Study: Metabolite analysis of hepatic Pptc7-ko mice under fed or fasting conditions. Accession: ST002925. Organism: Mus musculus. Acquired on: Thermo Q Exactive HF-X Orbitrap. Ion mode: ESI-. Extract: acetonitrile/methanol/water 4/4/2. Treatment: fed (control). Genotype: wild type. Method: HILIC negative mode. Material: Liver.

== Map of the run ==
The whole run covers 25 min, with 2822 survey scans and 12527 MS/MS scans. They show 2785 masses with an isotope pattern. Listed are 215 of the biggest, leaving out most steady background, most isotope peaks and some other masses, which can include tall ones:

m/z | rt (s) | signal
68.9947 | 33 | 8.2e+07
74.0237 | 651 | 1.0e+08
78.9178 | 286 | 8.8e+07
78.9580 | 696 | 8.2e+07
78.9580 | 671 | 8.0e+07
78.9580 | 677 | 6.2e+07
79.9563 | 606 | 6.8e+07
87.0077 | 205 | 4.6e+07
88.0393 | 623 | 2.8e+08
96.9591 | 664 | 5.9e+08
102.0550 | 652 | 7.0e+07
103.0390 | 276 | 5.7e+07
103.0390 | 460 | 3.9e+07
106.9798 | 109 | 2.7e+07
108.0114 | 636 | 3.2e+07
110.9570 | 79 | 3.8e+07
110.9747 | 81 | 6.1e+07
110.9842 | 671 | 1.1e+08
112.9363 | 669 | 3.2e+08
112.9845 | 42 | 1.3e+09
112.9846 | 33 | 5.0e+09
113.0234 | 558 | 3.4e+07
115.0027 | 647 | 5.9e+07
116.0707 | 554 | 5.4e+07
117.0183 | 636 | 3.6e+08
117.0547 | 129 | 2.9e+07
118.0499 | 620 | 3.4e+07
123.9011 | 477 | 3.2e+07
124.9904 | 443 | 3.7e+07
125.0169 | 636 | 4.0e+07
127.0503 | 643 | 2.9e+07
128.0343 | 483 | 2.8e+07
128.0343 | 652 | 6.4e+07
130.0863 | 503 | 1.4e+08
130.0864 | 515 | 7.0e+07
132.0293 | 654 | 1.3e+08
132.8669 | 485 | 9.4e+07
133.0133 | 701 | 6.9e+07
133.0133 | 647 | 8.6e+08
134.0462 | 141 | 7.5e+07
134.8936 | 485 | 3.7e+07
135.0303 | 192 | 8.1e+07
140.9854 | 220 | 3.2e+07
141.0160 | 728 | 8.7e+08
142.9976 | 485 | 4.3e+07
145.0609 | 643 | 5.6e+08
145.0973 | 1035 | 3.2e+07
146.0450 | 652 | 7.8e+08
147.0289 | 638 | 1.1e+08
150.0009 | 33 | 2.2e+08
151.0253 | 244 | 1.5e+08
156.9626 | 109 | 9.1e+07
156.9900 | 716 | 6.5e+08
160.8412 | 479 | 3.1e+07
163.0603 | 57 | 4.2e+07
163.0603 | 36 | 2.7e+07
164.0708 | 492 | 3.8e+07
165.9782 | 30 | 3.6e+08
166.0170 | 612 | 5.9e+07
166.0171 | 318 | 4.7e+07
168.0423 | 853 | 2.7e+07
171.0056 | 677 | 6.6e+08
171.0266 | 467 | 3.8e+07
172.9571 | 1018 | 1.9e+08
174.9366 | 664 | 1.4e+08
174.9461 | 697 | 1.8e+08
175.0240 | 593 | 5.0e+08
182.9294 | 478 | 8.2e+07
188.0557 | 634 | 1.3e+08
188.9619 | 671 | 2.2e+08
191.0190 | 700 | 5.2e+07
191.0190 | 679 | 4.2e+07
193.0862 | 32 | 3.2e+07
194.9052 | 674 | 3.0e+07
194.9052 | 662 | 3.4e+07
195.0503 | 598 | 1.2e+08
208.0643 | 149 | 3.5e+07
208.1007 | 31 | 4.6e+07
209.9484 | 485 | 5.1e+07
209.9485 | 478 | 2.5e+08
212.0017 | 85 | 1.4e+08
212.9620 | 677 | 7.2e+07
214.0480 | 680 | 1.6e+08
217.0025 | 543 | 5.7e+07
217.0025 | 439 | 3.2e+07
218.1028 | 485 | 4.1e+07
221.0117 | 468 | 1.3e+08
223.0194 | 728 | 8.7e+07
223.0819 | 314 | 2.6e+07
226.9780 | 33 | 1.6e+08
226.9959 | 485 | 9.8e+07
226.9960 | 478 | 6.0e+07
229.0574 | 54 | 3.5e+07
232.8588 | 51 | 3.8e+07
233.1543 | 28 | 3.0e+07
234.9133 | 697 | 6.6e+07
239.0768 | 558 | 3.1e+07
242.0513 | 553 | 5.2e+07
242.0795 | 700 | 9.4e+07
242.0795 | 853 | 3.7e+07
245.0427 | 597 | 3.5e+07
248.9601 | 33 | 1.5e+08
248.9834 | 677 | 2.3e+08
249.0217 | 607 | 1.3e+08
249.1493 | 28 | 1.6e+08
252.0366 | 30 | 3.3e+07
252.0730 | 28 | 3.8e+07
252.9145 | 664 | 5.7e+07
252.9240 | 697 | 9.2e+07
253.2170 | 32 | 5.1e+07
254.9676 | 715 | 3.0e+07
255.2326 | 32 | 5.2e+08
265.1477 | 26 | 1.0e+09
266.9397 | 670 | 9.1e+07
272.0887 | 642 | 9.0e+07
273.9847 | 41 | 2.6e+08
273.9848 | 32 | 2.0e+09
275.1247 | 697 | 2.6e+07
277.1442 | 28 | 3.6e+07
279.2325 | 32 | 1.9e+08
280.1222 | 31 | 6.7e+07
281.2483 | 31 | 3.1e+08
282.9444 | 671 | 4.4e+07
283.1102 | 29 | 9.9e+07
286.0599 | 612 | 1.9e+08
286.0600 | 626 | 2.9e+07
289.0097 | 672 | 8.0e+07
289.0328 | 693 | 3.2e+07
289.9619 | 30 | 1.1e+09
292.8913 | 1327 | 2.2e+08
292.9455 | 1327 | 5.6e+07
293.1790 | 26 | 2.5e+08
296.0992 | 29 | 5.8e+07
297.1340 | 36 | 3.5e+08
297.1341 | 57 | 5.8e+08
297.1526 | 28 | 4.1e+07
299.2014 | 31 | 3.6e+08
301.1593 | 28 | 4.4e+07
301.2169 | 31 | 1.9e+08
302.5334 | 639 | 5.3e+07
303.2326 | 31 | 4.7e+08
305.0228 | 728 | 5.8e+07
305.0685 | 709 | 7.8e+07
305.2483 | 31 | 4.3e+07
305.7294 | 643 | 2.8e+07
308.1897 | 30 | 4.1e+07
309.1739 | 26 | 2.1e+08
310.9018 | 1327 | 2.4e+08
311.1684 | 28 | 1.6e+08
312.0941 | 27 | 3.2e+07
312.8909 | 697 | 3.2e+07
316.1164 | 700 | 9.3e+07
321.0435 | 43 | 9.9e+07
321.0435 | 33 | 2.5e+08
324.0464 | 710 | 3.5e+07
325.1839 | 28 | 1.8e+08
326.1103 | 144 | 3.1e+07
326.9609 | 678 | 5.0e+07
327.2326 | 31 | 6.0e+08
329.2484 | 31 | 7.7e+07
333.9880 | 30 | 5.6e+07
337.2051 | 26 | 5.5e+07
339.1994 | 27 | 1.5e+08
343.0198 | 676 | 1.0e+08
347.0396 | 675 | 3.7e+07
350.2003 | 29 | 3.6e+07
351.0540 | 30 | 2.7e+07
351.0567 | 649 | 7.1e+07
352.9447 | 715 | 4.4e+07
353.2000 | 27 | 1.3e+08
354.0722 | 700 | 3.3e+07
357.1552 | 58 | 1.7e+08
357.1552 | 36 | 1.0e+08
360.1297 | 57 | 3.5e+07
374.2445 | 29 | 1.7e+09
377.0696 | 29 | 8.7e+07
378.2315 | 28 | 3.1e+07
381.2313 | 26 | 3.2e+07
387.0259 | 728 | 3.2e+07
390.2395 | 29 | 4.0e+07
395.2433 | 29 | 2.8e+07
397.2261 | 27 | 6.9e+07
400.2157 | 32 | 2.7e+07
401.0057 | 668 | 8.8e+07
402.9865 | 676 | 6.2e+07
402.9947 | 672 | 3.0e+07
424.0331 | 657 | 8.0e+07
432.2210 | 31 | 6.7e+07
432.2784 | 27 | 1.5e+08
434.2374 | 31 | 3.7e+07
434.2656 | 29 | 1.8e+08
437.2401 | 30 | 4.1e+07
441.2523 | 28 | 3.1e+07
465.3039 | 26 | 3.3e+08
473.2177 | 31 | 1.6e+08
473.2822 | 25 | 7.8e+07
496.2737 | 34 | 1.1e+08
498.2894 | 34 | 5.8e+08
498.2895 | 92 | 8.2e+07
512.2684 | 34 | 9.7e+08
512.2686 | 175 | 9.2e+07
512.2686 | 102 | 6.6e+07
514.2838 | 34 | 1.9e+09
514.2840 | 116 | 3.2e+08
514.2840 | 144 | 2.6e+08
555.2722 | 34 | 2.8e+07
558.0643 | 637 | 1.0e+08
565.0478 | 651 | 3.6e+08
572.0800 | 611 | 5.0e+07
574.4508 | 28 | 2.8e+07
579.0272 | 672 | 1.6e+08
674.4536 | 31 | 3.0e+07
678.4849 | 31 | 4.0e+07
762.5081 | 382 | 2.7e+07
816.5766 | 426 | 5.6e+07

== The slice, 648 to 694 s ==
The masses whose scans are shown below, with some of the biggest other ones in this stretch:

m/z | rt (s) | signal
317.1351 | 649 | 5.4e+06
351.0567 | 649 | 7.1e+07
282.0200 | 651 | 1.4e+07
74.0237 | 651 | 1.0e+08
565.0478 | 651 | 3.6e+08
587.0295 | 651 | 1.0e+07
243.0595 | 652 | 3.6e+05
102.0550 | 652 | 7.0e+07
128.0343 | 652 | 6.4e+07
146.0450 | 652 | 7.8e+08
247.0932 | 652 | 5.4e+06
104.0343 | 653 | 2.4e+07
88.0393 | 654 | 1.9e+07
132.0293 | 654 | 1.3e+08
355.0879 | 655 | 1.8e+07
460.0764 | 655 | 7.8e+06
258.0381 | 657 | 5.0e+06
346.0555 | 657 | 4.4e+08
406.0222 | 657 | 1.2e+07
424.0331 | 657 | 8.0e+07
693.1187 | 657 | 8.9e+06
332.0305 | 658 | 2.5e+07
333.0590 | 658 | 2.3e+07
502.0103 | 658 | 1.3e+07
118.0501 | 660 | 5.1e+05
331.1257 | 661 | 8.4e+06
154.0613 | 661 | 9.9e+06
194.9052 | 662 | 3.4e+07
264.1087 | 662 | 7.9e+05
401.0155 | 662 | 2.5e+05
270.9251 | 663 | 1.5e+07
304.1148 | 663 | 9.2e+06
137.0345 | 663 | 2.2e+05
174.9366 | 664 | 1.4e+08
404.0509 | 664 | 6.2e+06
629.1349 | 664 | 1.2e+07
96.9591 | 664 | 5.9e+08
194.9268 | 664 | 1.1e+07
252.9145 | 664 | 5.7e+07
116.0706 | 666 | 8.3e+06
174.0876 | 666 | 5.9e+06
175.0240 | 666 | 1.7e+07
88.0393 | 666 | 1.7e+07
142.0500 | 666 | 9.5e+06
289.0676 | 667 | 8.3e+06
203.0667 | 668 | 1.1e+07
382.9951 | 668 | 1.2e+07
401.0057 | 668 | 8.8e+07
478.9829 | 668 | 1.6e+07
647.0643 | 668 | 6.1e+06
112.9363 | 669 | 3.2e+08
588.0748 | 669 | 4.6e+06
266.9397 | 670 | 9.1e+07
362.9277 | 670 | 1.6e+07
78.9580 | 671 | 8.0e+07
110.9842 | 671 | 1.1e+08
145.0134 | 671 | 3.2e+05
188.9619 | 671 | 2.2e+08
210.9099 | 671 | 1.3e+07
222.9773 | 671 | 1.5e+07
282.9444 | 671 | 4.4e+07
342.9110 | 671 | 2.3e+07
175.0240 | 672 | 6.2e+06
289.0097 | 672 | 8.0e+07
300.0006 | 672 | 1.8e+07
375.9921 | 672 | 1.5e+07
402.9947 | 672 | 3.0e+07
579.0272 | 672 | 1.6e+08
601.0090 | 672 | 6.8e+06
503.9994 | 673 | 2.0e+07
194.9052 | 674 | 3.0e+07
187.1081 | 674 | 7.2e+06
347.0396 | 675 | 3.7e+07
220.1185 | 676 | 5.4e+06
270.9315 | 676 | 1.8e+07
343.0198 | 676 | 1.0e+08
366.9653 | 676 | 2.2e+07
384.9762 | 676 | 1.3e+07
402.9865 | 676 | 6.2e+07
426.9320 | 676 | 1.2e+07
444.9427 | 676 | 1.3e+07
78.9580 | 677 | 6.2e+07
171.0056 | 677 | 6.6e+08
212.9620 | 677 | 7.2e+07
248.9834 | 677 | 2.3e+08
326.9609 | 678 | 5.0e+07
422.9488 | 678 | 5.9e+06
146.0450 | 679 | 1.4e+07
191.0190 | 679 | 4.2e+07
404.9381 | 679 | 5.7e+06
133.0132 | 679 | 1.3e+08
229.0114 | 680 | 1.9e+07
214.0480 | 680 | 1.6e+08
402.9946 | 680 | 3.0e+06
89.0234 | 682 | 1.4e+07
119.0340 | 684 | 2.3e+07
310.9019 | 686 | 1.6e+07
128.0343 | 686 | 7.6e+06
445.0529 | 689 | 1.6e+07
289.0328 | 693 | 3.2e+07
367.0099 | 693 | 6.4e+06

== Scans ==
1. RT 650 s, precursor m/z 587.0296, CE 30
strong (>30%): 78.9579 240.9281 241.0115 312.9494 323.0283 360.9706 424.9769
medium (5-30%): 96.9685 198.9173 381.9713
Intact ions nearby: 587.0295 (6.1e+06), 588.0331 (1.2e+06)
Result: Likely Uridine diphosphate glucose, O=c1nc(O)ccn1C1OC(COP(=O)(O)OP(=O)(O)OC2OC(CO)C(O)C(O)C2O)C(O)C1O or a close isomer (C15H24N2O17P2, [M+Na-2H]-). Estimated probability 0.83. Likely class: Pyrimidine nucleotides. This ion alone may not settle the call.
Fragment ions: 78.9579 O3P-; 96.9685 H2O4P-; 198.9173 C2HO7P2-; 381.9713 C10H10NO11P2-

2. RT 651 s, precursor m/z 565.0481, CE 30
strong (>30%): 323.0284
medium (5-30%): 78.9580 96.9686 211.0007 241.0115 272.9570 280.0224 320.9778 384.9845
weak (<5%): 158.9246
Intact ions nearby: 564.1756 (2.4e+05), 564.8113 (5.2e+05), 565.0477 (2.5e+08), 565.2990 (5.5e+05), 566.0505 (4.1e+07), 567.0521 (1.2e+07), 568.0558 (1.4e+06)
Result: Appears at about the same time as scan 1, and the two masses fit one molecule, C15H24N2O17P2, as [M+Na-2H]- there and [M-H]- here. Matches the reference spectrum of Uridine diphosphate glucose. Formula C15H24N2O17P2, ion [M-H]-, structure O=c1ccn(C2OC(COP(=O)(O)OP(=O)(O)OC3OC(CO)C(O)C(O)C3O)C(O)C2O)c(=O)[nH]1. No standard was run, so an isomer is possible. Compound class: Nucleosides, nucleotides, and analogues / Pyrimidine nucleotides.
Fragment ions: 78.9580 O3P-; 96.9686 H2O4P-

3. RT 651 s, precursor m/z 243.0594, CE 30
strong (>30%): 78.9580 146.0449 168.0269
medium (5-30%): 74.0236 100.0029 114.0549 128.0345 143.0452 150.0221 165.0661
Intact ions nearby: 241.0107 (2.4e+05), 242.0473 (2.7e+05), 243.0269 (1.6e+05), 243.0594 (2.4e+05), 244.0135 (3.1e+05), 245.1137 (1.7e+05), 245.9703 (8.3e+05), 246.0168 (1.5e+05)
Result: Losses from the precursor: C2H5NO2 to 168.0269. No confident formula. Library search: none.

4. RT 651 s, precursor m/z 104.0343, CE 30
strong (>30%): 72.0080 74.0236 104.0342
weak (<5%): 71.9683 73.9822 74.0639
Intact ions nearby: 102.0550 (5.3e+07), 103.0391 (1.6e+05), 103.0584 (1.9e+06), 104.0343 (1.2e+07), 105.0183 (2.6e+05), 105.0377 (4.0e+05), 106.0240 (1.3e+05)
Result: Losses from the precursor: CH2O to 74.0236, CH4O to 72.0080. Candidate ion formulas, none certain: C3H6NO3-, score 0.69. If right, neutral C3H7NO3, [M-H]-. Assuming C3H6NO3-: peaks explained: 74.0236 C2H4NO2-, 72.0080 C2H2NO2-. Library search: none.

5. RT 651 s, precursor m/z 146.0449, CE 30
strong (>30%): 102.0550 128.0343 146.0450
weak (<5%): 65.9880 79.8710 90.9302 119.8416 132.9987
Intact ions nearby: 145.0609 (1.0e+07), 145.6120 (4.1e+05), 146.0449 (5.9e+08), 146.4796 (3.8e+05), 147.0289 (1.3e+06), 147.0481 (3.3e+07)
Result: Composition C5H8NO4-; not identified further. Estimated probability 0.98. Likely class: Carboxylic acids and derivatives.
Fragment ions: 102.0550 C4H8NO2- (loss of CO2); 128.0343 C5H6NO3- (loss of H2O); 146.0450 C5H8NO4- (precursor)

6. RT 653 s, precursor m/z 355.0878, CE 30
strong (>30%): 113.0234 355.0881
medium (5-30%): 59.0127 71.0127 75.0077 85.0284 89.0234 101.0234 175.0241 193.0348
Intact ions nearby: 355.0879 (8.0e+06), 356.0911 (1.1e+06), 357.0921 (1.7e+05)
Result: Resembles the [M-H]- spectrum of Lactobionic acid (O=C(O)C(O)C(O)C(OC1OC(CO)C(O)C(O)C1O)C(O)CO, m/z 357.1038); the precursor differs by -H2. Likely C12H20O12, observed as [M-H]-. The scaffold is a hypothesis.
Fragment ions: 59.0127 C2H3O2-; 71.0127 C3H3O2-; 75.0077 C2H3O3-; 85.0284 C4H5O2-; 89.0234 C3H5O3-; 101.0234 C4H5O3-; 113.0234 C5H5O3-; 175.0241 C6H7O6- (loss of C6H12O6); 193.0348 C6H9O7- (loss of C6H10O5); 355.0881 C12H19O12- (precursor)

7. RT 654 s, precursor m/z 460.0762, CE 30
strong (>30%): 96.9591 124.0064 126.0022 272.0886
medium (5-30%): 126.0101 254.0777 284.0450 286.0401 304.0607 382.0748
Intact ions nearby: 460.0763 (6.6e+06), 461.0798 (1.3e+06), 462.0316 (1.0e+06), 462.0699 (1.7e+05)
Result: Losses from the precursor: C6H8O6 to 284.0450. No confident formula. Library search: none.

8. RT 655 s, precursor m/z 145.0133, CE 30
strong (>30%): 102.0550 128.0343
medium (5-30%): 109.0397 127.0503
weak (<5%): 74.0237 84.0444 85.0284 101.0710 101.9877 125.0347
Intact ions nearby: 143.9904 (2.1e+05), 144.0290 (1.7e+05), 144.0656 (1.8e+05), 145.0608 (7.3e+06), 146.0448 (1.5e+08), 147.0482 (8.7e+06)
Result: No confident formula. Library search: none. The spectrum may be mixed.

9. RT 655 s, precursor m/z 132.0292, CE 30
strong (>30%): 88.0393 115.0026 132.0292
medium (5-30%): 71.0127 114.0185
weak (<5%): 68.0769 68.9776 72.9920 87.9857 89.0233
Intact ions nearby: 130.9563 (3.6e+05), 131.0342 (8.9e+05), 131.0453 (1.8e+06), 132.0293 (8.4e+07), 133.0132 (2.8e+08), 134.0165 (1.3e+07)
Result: C4H7NO4, seen as [M-H]-; assigned to Aspartic acid, NC(CC(=O)O)C(=O)O. Estimated probability 0.95. Likely class: Carboxylic acids and derivatives.
Fragment ions: 71.0127 C3H3O2- (loss of CH3NO2); 88.0393 C3H6NO2- (loss of CO2); 114.0185 C4H4NO3- (loss of H2O); 115.0026 C4H3O4- (loss of NH3); 132.0292 C4H6NO4- (precursor)
Chance of each structure for C4H7NO4 [M-H]-: Aspartic acid, NC(CC(=O)O)C(=O)O, p=0.95; not listed, p=0.05

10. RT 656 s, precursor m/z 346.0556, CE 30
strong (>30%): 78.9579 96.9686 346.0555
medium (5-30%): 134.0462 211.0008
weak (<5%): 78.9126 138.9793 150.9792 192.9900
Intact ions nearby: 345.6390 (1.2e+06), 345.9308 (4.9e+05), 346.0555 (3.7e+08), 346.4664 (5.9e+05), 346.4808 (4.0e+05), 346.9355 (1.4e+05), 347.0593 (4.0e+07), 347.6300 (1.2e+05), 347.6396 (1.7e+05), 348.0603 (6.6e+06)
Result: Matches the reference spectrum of adenosine 5'-monophosphate. Formula C10H14N5O7P, ion [M-H]-, structure c1nc(N)c2ncn(C3OC(COP(=O)(O)O)C(O)C3O)c2n1. The spectrum does not separate it from 3'-AMP (Nc1ncnc2c1ncn2C1OC(CO)C(OP(=O)(O)O)C1O). (Purine nucleotides).
Fragment ions: 78.9579 O3P-; 96.9686 H2O4P-; 134.0462 C5H4N5-; 346.0555 C10H13N5O7P- (precursor)

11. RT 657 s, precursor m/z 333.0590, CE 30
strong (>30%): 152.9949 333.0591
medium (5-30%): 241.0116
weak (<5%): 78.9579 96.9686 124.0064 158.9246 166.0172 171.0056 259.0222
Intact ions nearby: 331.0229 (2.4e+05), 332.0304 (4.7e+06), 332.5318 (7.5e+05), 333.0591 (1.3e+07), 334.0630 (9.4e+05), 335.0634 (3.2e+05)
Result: C9H18O11P-; most likely C9H19O11P as [M-H]-. No structure assigned. Estimated probability 1.00. Likely class: Glycerophospholipids.
Fragment ions: 78.9579 O3P-; 152.9949 C3H6O5P- (loss of C6H12O6); 171.0056 C3H8O6P- (loss of C6H10O5); 241.0116 C6H10O8P- (loss of C3H8O3); 333.0591 C9H18O11P- (precursor)
Chance of each structure for C9H19O11P [M-H]-: Glycerylphosphoinositol, O=P(O)(OCC(O)CO)OC1C(O)C(O)C(O)C(O)C1O, p=0.49; O=P(O)(OCC(O)CO)OC1OC(CO)C(O)C(O)C1O, p=0.07; O=P(O)(OC(CO)CO)OC1C(O)C(O)C(O)C(O)C1O (in silico), p=0.03; not listed, p=0.41

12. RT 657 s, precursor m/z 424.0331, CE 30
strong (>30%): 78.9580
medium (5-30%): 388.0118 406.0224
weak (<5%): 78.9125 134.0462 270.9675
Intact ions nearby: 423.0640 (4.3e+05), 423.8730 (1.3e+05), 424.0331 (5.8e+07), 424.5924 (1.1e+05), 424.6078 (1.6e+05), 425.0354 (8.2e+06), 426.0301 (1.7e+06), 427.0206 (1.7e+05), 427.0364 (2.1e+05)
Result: C11H15N5O9PS-; most likely C11H16N5O9PS as [M-H]-. No structure assigned. Estimated probability 0.73.
Fragment ions: 78.9580 O3P-; 388.0118 C11H11N5O7PS- (loss of 2 H2O); 406.0224 C11H13N5O8PS- (loss of H2O)
Chance of each structure for C11H16N5O9PS [M-H]-: Nc1ncnc2c1ncn2C1OC(COP(=O)(O)CS(=O)(=O)O)C(O)C1O, p=0.21; Nc1ncnc2c1ncn2C1OC(COS(=O)(=O)CP(=O)(O)O)C(O)C1O (in silico), p=0.03; not listed, p=0.76

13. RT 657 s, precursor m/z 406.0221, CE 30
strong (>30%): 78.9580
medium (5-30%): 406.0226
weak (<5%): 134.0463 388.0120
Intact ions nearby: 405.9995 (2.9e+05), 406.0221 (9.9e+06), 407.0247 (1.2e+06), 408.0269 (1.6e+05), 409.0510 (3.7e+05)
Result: Appears at about the same time as scan 12, and together they fit one molecule, C11H16N5O9PS, as [M-H]- there and [M-H-H2O]- here. The ion is then C11H13N5O8PS-.
Fragment ions: 78.9580 O3P-; 406.0226 C11H13N5O8PS- (precursor)

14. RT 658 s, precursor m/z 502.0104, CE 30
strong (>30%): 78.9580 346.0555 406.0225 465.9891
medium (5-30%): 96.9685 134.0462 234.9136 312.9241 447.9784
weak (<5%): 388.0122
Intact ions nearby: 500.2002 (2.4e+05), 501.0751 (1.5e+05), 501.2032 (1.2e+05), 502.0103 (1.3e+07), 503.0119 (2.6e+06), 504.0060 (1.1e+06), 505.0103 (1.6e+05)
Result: Losses from the precursor: 2 H2O to 465.9891, 3 H2O to 447.9784. No confident formula. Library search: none.

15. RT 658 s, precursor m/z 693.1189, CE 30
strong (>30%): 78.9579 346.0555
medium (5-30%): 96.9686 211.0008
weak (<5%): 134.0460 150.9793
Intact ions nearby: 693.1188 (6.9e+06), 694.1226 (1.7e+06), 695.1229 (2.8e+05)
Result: Elutes with scan 10, and the two masses fit one molecule, C10H14N5O7P, as [M-H]- there and [2M-H]- here. So this ion is probably C20H27N10O14P2-.
Fragment ions: 78.9579 O3P-; 96.9686 H2O4P-

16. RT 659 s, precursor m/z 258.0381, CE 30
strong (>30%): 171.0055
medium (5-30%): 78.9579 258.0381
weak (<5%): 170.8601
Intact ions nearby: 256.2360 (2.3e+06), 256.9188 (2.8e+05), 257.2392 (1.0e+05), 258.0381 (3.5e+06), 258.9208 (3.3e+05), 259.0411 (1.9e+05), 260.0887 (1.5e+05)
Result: C6H13NO8P-; most likely C6H14NO8P as [M-H]-. No structure assigned. Estimated probability 0.91. Likely class: Glycerophospholipids.
Fragment ions: 78.9579 O3P- (loss of C6H13NO5); 171.0055 C3H8O6P- (loss of C3H5NO2); 258.0381 C6H13NO8P- (precursor)
Chance of each structure for C6H14NO8P [M-H]-: glycero-3-phosphoserine, NC(COP(=O)(O)OCC(O)CO)C(=O)O, p=0.45; NC(COP(=O)(O)OC(CO)CO)C(=O)O, p=0.08; Glucosamine-1P, NC1C(OP(=O)(O)O)OC(CO)C(O)C1O, p=0.06; not listed, p=0.41

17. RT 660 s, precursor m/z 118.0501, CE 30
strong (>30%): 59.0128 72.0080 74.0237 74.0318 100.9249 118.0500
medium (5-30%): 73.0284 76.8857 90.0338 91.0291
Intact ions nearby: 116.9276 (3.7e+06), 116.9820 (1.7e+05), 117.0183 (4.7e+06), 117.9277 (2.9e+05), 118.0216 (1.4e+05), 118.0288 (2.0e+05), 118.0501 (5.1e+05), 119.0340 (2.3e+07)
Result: C4H8NO3-; most likely C4H9NO3 as [M-H]-. No structure assigned. Estimated probability 0.94. The spectrum may be mixed.
Fragment ions: 59.0128 C2H3O2- (loss of C2H5NO); 72.0080 C2H2NO2- (loss of C2H6O); 73.0284 C3H5O2- (loss of CH3NO); 74.0237 C2H4NO2- (loss of C2H4O); 118.0500 C4H8NO3- (precursor)
Chance of each structure for C4H9NO3 [M-H]-: threonine, CC(O)C(N)C(=O)O, p=0.29; 2,3-dihydroxybutanamide, CC(O)C(O)C(N)=O, p=0.12; 3-amino-3-hydroxy-2-methylpropanoic acid, CC(C(=O)O)C(N)O, p=0.04; not listed, p=0.55

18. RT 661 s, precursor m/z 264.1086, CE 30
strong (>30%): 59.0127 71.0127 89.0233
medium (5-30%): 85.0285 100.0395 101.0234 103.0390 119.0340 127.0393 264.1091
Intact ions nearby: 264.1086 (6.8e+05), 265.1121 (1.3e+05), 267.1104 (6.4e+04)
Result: Composition C10H18NO7-; not identified further. Estimated probability 0.99.
Fragment ions: 59.0127 C2H3O2-; 71.0127 C3H3O2- (loss of C7H15NO5); 85.0285 C4H5O2- (loss of C6H13NO5); 89.0233 C3H5O3- (loss of C7H13NO4); 100.0395 C4H6NO2- (loss of C6H12O5); 101.0234 C4H5O3- (loss of C6H13NO4); 103.0390 C4H7O3- (loss of C6H11NO4); 119.0340 C4H7O4- (loss of C6H11NO3); 127.0393 C6H7O3- (loss of C4H11NO4); 264.1091 C10H18NO7- (precursor)

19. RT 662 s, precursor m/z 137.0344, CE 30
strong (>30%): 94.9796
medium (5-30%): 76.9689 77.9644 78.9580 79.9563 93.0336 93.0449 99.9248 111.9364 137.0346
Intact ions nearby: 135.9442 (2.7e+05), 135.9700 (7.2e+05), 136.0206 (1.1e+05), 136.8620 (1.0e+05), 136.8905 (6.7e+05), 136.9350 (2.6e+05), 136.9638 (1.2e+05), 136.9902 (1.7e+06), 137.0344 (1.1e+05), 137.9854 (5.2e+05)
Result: Composition C6H5N2O2-; not identified further. May be an in-source fragment. The spectrum may be mixed.

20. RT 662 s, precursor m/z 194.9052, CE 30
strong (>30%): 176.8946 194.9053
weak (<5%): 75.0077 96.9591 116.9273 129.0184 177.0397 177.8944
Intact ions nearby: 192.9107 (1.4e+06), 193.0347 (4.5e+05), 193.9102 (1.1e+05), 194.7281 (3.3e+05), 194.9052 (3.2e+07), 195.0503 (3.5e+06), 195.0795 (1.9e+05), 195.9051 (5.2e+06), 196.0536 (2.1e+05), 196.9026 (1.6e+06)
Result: Likely inorganic or metal-containing ion. A better scan would help confirm this. Estimated probability 0.78.

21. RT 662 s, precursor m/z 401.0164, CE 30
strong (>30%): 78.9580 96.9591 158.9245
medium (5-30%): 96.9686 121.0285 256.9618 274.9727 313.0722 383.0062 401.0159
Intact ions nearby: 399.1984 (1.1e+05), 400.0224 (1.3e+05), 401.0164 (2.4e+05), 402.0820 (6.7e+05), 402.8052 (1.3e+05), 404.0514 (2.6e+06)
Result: Tentatively TDP, Cc1cn(C2CC(O)C(COP(=O)(O)OP(=O)(O)O)O2)c(=O)[nH]c1=O (C10H16N2O11P2, [M-H]-). Estimated probability 0.59. Likely class: Pyrimidine nucleotides.
Fragment ions: 78.9580 O3P-; 96.9686 H2O4P-; 121.0285 C7H5O2-; 256.9618 C5H7O8P2- (loss of C5H8N2O3); 401.0159 C10H15N2O11P2- (precursor)
Chance of each structure for C10H16N2O11P2 [M-H]-: TDP, Cc1cn(C2CC(O)C(COP(=O)(O)OP(=O)(O)O)O2)c(=O)[nH]c1=O, p=0.59; NOC1=NC(=O)C(C2CC(O)C(COP(=O)(O)OP(=O)(O)O)O2)C=C1, p=0.09; Cc1cn(C2CCC(COOP(=O)(O)OP(=O)(O)O)O2)c(=O)[nH]c1=O, p=0.04; Cc1cn(C2(P(=O)(O)OP(=O)(O)O)CC(O)C(CO)O2)c(=O)[nH]c1=O, p=0.03; not listed, p=0.25

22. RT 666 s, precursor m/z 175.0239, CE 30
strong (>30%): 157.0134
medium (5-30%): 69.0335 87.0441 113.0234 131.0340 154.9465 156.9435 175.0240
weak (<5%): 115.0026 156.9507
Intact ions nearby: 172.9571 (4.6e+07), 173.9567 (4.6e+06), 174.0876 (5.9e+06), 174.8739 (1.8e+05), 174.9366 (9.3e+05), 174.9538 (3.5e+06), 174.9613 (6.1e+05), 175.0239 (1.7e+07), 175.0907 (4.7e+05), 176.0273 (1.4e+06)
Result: C6H8O6, [M-H]-: Tricarballylic acid or an isomer (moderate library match). O=C(O)CC(CC(=O)O)C(=O)O. (Organic acids and derivatives > Carboxylic acids and derivatives).
Fragment ions: 69.0335 C4H5O- (loss of C2H2O5); 87.0441 C4H7O2- (loss of C2O4); 113.0234 C5H5O3- (loss of CH2O3); 131.0340 C5H7O4- (loss of CO2); 157.0134 C6H5O5- (loss of H2O); 175.0240 C6H7O6- (precursor)

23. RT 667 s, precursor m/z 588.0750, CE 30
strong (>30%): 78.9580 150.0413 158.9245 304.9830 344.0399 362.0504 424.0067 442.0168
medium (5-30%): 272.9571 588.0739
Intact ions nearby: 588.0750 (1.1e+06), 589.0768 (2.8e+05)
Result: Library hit: GDP-L-fucose; C16H25N5O15P2; [M-H]-; CC1OC(OP(=O)(O)OP(=O)(O)OCC2OC(n3cnc4c(=O)[nH]c(N)nc43)C(O)C2O)C(O)C(O)C1O. Regioisomers cannot be ruled out by MS2. Compound class: Nucleosides, nucleotides, and analogues / Purine nucleotides.
Fragment ions: 78.9580 O3P-; 588.0739 C16H24N5O15P2- (precursor)

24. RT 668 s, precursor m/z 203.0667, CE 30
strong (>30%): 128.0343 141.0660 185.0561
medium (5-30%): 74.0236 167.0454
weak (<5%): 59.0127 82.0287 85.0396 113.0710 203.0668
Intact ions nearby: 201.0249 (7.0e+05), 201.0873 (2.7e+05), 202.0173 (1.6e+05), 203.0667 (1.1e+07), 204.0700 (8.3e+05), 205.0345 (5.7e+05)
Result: Best ion formula, uncertain: C7H11N2O5-. This spectrum alone may not be enough to confirm it. Estimated probability 0.66.
Fragment ions: 74.0236 C2H4NO2- (loss of C5H7NO3); 128.0343 C5H6NO3- (loss of C2H5NO2); 141.0660 C6H9N2O2- (loss of CH2O3); 167.0454 C7H7N2O3- (loss of 2 H2O); 185.0561 C7H9N2O4- (loss of H2O); 203.0668 C7H11N2O5- (precursor)

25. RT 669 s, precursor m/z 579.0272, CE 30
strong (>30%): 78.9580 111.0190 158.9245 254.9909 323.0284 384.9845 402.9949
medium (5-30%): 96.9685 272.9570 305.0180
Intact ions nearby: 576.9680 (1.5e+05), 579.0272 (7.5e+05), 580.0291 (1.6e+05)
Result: Neutral formula C15H22N2O18P2 ([M-H]-); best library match Uridine 5'-diphosphoglucuronic acid, SMILES O=C(O)C1OC(OP(=O)(O)OP(=O)(O)OCC2OC(n3ccc(=O)[nH]c3=O)C(O)C2O)C(O)C(O)C1O. Stereochemistry is not determined. Class: Nucleosides, nucleotides, and analogues > Pyrimidine nucleotides.
Fragment ions: 78.9580 O3P-; 96.9685 H2O4P-; 111.0190 C4H3N2O2-

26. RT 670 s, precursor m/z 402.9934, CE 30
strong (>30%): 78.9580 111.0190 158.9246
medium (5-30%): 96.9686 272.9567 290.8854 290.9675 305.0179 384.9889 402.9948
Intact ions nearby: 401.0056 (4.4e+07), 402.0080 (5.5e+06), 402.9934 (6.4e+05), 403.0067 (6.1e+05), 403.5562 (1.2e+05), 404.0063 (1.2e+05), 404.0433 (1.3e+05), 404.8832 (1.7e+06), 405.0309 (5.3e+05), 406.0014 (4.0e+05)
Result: Appears at about the same time as scan 25, whose fragments include this mass, so it may be a piece formed before the scan. From this scan alone: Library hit: Uridine 5'-diphosphate; C9H14N2O12P2; [M-H]-; O=c1ccn(C2OC(COP(=O)(O)OP(=O)(O)O)C(O)C2O)c(=O)[nH]1. (Nucleosides, nucleotides, and analogues / Pyrimidine nucleotides).
Fragment ions: 78.9580 O3P- metaphosphate; 96.9686 H2O4P- dihydrogen phosphate; 111.0190 C4H3N2O2- (piece *n1ccc(=O)[nH]c1=O); 272.9567 C5H7O9P2- (loss of C4H6N2O3); 305.0179 C9H10N2O8P- (piece *P(=O)(O)OCC1OC(n2ccc(=O)[nH]c2=O)C(O)C1O); 402.9948 C9H13N2O12P2- (precursor)

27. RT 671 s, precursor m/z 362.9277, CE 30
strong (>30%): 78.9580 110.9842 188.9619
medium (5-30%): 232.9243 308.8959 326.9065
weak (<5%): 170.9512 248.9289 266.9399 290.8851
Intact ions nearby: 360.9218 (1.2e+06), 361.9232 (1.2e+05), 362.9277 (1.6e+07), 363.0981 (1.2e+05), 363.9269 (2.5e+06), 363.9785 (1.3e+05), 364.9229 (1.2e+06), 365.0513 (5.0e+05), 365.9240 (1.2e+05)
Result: Likely inorganic or metal-containing ion. Estimated probability 0.80.

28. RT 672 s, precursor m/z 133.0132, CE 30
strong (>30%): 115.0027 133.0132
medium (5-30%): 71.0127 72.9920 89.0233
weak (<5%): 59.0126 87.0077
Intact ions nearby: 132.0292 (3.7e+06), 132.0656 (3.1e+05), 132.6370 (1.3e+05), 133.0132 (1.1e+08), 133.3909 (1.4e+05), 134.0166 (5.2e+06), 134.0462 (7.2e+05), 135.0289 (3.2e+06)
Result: [M-H]- of Malic acid (C4H6O5); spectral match. O=C(O)CC(O)C(=O)O. Belongs to Hydroxy acids and derivatives.
Fragment ions: 71.0127 C3H3O2- (loss of CH2O3); 72.9920 C2HO3- (loss of C2H4O2); 87.0077 C3H3O3- (loss of CH2O2); 89.0233 C3H5O3- (loss of CO2); 115.0027 C4H3O4- (loss of H2O); 133.0132 C4H5O5- (precursor)

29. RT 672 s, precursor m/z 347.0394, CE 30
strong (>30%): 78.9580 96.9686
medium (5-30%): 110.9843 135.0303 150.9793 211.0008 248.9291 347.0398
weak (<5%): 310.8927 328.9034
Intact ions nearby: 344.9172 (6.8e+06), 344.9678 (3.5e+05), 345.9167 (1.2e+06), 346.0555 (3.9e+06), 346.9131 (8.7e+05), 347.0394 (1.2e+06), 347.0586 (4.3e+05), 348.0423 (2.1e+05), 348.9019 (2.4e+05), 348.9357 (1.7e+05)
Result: [M-H]- of Inosine-5'-monophosphate (C10H13N4O8P); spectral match. O=P(O)(O)OCC1OC(n2cnc3c(O)ncnc32)C(O)C1O. (Nucleosides, nucleotides, and analogues / Purine nucleotides).
Fragment ions: 78.9580 O3P- metaphosphate; 96.9686 H2O4P- dihydrogen phosphate; 347.0398 C10H12N4O8P- (precursor)

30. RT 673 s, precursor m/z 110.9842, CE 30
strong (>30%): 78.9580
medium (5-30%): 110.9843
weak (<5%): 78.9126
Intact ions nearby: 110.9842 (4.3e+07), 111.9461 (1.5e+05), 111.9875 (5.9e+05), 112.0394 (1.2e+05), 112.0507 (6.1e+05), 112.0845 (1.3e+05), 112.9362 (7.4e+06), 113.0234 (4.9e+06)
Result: Composition CH4O4P-; not identified further. This ion alone may not settle the call. Estimated probability 0.94.
Fragment ions: 78.9580 O3P- (loss of CH4O); 110.9843 CH4O4P- (precursor)

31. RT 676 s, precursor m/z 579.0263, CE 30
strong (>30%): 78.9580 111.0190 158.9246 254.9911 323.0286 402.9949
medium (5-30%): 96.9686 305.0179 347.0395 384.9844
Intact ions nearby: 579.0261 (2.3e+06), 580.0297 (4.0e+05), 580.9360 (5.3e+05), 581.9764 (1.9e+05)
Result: Neutral formula C15H22N2O18P2 ([M-H]-); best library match Uridine 5'-diphosphoglucuronic acid, SMILES O(C1OC(C(=O)O)C(O)C(O)C1O)P(=O)(O)OP(=O)(O)OCC1OC(n2ccc(=O)[nH]c2=O)C(O)C1O. A positional isomer or stereoisomer could give the same spectrum. (Nucleosides, nucleotides, and analogues / Pyrimidine nucleotides).
Fragment ions: 78.9580 O3P-; 96.9686 H2O4P-; 111.0190 C4H3N2O2-

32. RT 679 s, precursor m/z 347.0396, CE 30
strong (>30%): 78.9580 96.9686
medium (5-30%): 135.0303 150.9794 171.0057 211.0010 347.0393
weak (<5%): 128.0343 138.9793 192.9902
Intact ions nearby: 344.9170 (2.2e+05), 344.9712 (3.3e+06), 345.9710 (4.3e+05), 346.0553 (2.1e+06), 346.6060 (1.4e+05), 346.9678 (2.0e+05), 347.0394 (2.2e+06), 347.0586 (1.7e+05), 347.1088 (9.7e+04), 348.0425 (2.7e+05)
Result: Putatively Inosine-5'-monophosphate (C10H13N4O8P, [M-H]-): O=P(O)(O)OCC1OC(n2cnc3c(O)ncnc32)C(O)C1O. Class: Nucleosides, nucleotides, and analogues / Purine nucleotides.
Fragment ions: 78.9580 O3P- metaphosphate; 96.9686 H2O4P- dihydrogen phosphate; 135.0303 C5H3N4O- (piece *n1cnc2c(O)ncnc21); 347.0393 C10H12N4O8P- (precursor)

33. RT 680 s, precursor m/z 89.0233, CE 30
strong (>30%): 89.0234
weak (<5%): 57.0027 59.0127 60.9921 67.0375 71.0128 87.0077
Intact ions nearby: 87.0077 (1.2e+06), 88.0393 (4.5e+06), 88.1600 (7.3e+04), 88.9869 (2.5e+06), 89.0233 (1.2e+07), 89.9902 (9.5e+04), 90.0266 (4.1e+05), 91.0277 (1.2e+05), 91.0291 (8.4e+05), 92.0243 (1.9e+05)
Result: Level 4: C3H6O3 | [M-H]-.
Fragment ions: 59.0127 C2H3O2- (loss of CH2O); 60.9921 CHO3- (loss of C2H4); 71.0128 C3H3O2- (loss of H2O); 89.0234 C3H5O3- (precursor)

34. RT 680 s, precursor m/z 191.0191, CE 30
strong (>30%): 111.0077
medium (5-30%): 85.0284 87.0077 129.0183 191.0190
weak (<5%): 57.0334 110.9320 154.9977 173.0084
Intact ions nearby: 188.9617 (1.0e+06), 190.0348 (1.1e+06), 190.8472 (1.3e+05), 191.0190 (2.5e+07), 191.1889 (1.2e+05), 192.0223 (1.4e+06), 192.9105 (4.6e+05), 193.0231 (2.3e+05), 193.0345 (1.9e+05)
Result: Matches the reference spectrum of Citric acid. Formula C6H8O7, ion [M-H]-, structure O=C(O)CC(O)(CC(=O)O)C(=O)O. (Organic acids and derivatives / Carboxylic acids and derivatives).
Fragment ions: 57.0334 C3H5O- (loss of C3H2O6); 85.0284 C4H5O2- (loss of C2H2O5); 87.0077 C3H3O3- (loss of C3H4O4); 111.0077 C5H3O3- (loss of CH4O4); 129.0183 C5H5O4- (loss of CH2O3); 173.0084 C6H5O6- (loss of H2O); 191.0190 C6H7O7- (precursor)

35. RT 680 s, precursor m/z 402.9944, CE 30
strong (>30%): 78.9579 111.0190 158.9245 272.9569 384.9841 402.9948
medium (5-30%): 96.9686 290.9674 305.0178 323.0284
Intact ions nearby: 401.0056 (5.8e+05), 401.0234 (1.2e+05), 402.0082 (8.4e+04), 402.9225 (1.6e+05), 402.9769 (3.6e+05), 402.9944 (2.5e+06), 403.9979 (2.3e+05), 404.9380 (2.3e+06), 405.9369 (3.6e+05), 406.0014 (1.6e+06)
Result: [M-H]-, C9H14N2O12P2, O=c1ccn(C2OC(COP(=O)(O)OP(=O)(O)O)C(O)C2O)c(=O)[nH]1, Uridine 5'-diphosphate [level 2]. Class: Pyrimidine nucleotides.
Fragment ions: 78.9579 O3P- metaphosphate; 96.9686 H2O4P- dihydrogen phosphate; 111.0190 C4H3N2O2- (piece *n1ccc(=O)[nH]c1=O); 305.0178 C9H10N2O8P- (piece *P(=O)(O)OCC1OC(n2ccc(=O)[nH]c2=O)C(O)C1O); 323.0284 C9H12N2O9P- (piece *OP(=O)(O)OCC1OC(n2ccc(=O)[nH]c2=O)C(O)C1O); 384.9841 C9H11N2O11P2- (loss of H2O); 402.9948 C9H13N2O12P2- (precursor)

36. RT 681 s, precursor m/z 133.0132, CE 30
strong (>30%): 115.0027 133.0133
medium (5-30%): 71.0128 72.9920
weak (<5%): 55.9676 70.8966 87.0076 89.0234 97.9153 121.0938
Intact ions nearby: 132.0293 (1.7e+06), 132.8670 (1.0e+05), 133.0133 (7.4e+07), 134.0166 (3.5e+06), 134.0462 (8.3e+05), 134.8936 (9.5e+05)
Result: Malic acid, C4H6O5, [M-H]-, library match (level 2). SMILES O=C(O)CC(O)C(=O)O. Compound class: Hydroxy acids and derivatives.
Fragment ions: 71.0128 C3H3O2- (loss of CH2O3); 72.9920 C2HO3- (loss of C2H4O2); 87.0076 C3H3O3- (loss of CH2O2); 89.0234 C3H5O3- (loss of CO2); 115.0027 C4H3O4- (loss of H2O); 133.0133 C4H5O5- (precursor)

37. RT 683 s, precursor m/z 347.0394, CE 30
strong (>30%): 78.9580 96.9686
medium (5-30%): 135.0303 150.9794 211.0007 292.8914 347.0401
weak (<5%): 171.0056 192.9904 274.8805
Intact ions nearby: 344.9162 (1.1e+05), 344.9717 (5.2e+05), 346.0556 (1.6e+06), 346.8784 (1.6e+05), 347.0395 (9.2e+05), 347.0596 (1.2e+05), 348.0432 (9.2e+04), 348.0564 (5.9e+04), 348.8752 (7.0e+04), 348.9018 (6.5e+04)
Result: C10H13N4O8P, seen as [M-H]-. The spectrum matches Inosine-5'-monophosphate, O=P(O)(O)OCC1OC(n2cnc3c(O)ncnc32)C(O)C1O (MSI level 2). Compound class: Nucleosides, nucleotides, and analogues > Purine nucleotides.
Fragment ions: 78.9580 O3P- metaphosphate; 96.9686 H2O4P- dihydrogen phosphate; 135.0303 C5H3N4O- (piece *n1cnc2c(O)ncnc21); 347.0401 C10H12N4O8P- (precursor)

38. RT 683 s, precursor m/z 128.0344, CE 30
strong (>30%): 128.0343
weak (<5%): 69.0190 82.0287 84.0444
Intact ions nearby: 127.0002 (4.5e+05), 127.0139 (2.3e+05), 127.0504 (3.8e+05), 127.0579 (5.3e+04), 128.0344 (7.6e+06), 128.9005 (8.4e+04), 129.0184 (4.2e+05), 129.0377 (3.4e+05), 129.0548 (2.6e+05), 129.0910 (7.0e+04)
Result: Composition C5H6NO3-; not identified further. Estimated probability 1.00.
Fragment ions: 82.0287 C4H4NO- (loss of CH2O2); 84.0444 C4H6NO- (loss of CO2); 128.0343 C5H6NO3- (precursor)

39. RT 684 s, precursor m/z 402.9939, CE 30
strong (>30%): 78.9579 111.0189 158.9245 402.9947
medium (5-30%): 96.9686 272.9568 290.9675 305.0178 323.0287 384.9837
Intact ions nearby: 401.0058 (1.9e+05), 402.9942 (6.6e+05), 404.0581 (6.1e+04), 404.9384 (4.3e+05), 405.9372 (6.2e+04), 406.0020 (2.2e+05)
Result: Neutral formula C9H14N2O12P2 ([M-H]-); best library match Uridine 5'-diphosphate, SMILES O=c1ccn(C2OC(COP(=O)(O)OP(=O)(O)O)C(O)C2O)c(=O)[nH]1. Belongs to Nucleosides, nucleotides, and analogues / Pyrimidine nucleotides.
Fragment ions: 78.9579 O3P- metaphosphate; 96.9686 H2O4P- dihydrogen phosphate; 111.0189 C4H3N2O2- (piece *n1ccc(=O)[nH]c1=O); 305.0178 C9H10N2O8P- (piece *P(=O)(O)OCC1OC(n2ccc(=O)[nH]c2=O)C(O)C1O); 323.0287 C9H12N2O9P- (piece *OP(=O)(O)OCC1OC(n2ccc(=O)[nH]c2=O)C(O)C1O); 384.9837 C9H11N2O11P2- (loss of H2O); 402.9947 C9H13N2O12P2- (precursor)

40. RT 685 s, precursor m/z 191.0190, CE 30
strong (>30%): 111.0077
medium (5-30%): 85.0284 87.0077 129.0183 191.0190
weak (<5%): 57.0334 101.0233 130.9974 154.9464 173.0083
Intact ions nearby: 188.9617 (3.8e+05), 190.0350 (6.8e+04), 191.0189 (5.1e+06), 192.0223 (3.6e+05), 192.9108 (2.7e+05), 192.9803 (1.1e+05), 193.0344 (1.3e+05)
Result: C6H8O7, seen as [M-H]-. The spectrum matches Citric acid, O=C(O)CC(O)(CC(=O)O)C(=O)O (MSI level 2). Belongs to Organic acids and derivatives / Carboxylic acids and derivatives.
Fragment ions: 57.0334 C3H5O- (loss of C3H2O6); 85.0284 C4H5O2- (loss of C2H2O5); 87.0077 C3H3O3- (loss of C3H4O4); 101.0233 C4H5O3- (loss of C2H2O4); 111.0077 C5H3O3- (loss of CH4O4); 129.0183 C5H5O4- (loss of CH2O3); 130.9974 C4H3O5- (piece *C(O)(CC(=O)O)C(=O)O); 173.0083 C6H5O6- (loss of H2O); 191.0190 C6H7O7- (precursor)

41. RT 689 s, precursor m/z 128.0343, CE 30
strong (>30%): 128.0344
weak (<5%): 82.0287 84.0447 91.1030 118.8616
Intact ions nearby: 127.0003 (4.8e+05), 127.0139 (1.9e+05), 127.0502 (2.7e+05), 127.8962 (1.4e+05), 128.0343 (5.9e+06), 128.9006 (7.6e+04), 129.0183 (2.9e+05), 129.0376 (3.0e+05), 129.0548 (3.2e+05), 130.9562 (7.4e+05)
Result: Composition C5H6NO3-; not identified further. Estimated probability 0.92.
Fragment ions: 82.0287 C4H4NO- (loss of CH2O2); 84.0447 C4H6NO- (loss of CO2); 128.0344 C5H6NO3- (precursor)

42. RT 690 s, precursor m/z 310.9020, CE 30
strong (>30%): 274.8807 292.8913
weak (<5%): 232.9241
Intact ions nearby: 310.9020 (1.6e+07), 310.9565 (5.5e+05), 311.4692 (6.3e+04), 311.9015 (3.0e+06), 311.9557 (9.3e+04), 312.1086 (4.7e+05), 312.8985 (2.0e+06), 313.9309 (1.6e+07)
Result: Likely inorganic or metal-containing ion. A better scan would help confirm this. Estimated probability 0.78.

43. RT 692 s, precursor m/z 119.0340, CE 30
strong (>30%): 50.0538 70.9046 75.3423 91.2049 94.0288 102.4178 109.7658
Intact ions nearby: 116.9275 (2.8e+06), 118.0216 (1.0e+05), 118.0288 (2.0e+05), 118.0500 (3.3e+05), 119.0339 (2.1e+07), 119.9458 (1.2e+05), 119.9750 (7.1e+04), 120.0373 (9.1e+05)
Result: Best ion formula, uncertain: C4H7O4-. This ion alone may not settle the call. Some main peaks are unassigned, so the spectrum may be mixed.

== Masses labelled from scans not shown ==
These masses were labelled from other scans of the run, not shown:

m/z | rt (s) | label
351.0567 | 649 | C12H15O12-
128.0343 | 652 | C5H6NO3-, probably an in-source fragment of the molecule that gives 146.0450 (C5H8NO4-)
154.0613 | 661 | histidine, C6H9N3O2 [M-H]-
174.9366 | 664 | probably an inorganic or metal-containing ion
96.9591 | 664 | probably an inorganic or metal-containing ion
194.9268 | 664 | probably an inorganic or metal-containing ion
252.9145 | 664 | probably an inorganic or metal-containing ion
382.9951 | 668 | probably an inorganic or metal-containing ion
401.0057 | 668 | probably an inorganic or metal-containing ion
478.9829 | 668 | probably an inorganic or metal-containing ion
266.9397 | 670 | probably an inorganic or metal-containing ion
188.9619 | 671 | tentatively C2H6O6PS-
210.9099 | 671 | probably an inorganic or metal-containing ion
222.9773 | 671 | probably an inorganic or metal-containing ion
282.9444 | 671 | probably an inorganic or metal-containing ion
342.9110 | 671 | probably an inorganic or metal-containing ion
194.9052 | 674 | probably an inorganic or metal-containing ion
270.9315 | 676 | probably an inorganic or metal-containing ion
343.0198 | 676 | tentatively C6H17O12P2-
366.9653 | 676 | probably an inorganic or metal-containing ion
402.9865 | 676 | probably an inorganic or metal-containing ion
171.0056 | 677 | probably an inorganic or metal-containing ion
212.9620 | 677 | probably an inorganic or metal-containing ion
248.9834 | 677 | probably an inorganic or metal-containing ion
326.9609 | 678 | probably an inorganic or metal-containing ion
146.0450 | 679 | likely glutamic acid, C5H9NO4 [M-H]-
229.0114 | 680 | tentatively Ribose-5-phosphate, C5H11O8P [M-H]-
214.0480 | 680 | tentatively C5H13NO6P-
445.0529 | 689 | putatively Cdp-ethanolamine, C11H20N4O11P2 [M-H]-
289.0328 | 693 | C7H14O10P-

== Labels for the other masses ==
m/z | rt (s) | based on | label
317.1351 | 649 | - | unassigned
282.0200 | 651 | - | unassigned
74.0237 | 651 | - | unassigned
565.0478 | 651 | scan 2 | putatively Uridine diphosphate glucose or an isomer, C15H24N2O17P2 [M-H]-
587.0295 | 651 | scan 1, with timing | probably [M+Na-2H]- of the molecule that gives 565.0478 (putatively Uridine diphosphate glucose or an isomer)
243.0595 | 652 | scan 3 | unassigned
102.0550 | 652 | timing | probably an in-source fragment of the molecule that gives 146.0450 (C5H8NO4-)
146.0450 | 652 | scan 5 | C5H8NO4-
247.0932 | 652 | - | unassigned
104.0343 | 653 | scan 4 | unassigned
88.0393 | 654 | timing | probably an in-source fragment of the molecule that gives 132.0293 (Aspartic acid)
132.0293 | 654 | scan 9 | Aspartic acid, C4H7NO4 [M-H]-
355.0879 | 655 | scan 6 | probably C12H20O12 [M-H]-
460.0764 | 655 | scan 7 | unassigned
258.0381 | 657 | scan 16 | probably C6H14NO8P [M-H]-
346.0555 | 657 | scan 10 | putatively adenosine 5'-monophosphate or an isomer, C10H14N5O7P [M-H]-
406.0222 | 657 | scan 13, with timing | probably [M-H-H2O]- of the molecule that gives 424.0331 (C11H16N5O9PS)
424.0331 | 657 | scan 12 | probably C11H16N5O9PS [M-H]-
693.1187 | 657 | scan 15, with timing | probably [2M-H]- of the molecule that gives 346.0555 (putatively adenosine 5'-monophosphate or an isomer)
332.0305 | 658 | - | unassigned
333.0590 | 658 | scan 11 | probably C9H19O11P [M-H]-
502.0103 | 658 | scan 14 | unassigned
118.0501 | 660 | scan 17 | probably C4H9NO3 [M-H]- (the spectrum may be mixed)
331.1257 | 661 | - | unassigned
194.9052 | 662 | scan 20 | probably an inorganic or metal-containing ion
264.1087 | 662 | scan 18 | C10H18NO7-
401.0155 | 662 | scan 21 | tentatively TDP, C10H16N2O11P2 [M-H]-
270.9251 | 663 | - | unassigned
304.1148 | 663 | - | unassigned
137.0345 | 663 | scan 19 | probably C6H5N2O2- (the spectrum may be mixed)
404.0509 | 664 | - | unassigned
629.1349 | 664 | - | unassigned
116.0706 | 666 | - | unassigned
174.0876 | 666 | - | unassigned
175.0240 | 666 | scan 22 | tentatively Tricarballylic acid or an isomer, C6H8O6 [M-H]-
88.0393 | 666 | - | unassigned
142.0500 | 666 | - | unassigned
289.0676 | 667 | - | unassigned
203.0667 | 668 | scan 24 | tentatively C7H11N2O5-
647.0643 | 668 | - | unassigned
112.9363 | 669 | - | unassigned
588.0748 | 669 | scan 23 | putatively GDP-L-fucose or an isomer, C16H25N5O15P2 [M-H]-
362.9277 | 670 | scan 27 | probably an inorganic or metal-containing ion
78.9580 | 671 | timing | probably an in-source fragment of the molecule that gives 110.9842 (CH4O4P-)
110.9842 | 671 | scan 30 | probably CH4O4P-
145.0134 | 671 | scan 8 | unassigned
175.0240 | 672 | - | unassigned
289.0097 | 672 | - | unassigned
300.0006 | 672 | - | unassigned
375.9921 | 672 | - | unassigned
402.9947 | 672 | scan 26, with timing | putatively Uridine 5'-diphosphate, C9H14N2O12P2 [M-H]-, though it may just be an in-source fragment of the molecule that gives 579.0272 (putatively Uridine 5'-diphosphoglucuronic acid or an isomer)
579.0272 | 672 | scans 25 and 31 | putatively Uridine 5'-diphosphoglucuronic acid or an isomer, C15H22N2O18P2 [M-H]-
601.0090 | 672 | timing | probably [M+Na-2H]- of the molecule that gives 579.0272 (putatively Uridine 5'-diphosphoglucuronic acid or an isomer)
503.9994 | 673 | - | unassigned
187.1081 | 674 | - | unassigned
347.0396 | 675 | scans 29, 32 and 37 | putatively Inosine-5'-monophosphate, C10H13N4O8P [M-H]-
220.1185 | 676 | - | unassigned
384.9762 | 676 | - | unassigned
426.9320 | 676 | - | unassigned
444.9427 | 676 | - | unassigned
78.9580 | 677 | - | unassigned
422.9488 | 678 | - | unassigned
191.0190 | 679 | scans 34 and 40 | putatively Citric acid, C6H8O7 [M-H]-
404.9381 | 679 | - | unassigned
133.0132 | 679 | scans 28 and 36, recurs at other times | putatively Malic acid, C4H6O5 [M-H]- (perhaps background, or a peak's tail)
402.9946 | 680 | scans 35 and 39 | putatively Uridine 5'-diphosphate, C9H14N2O12P2 [M-H]-
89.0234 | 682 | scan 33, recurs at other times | probably C3H6O3 [M-H]- (perhaps background, or a peak's tail)
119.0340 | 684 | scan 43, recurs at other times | tentatively C4H7O4- (the spectrum may be mixed) (perhaps background, or a peak's tail)
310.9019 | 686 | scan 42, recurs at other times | probably an inorganic or metal-containing ion (perhaps background, or a peak's tail)
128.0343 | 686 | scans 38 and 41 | C5H6NO3-
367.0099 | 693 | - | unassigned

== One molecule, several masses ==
- At 651 s, 2 masses probably come from one molecule, putatively Uridine diphosphate glucose or an isomer (C15H24N2O17P2): 565.0478 [M-H]- and 587.0295 [M+Na-2H]-.
- At 654 s, 2 masses probably come from one molecule, Aspartic acid (C4H7NO4): 132.0293 [M-H]- and 88.0393 fragment.
- At 657 s, 2 masses probably come from one molecule, putatively adenosine 5'-monophosphate or an isomer (C10H14N5O7P): 346.0555 [M-H]- and 693.1187 [2M-H]-.
- At 657 s, 2 masses probably come from one molecule, C11H16N5O9PS: 424.0331 [M-H]- and 406.0222 [M-H-H2O]-.
- At 672 s, 2 masses probably come from one molecule, putatively Uridine 5'-diphosphoglucuronic acid or an isomer (C15H22N2O18P2): 579.0272 [M-H]- and 601.0090 [M+Na-2H]-.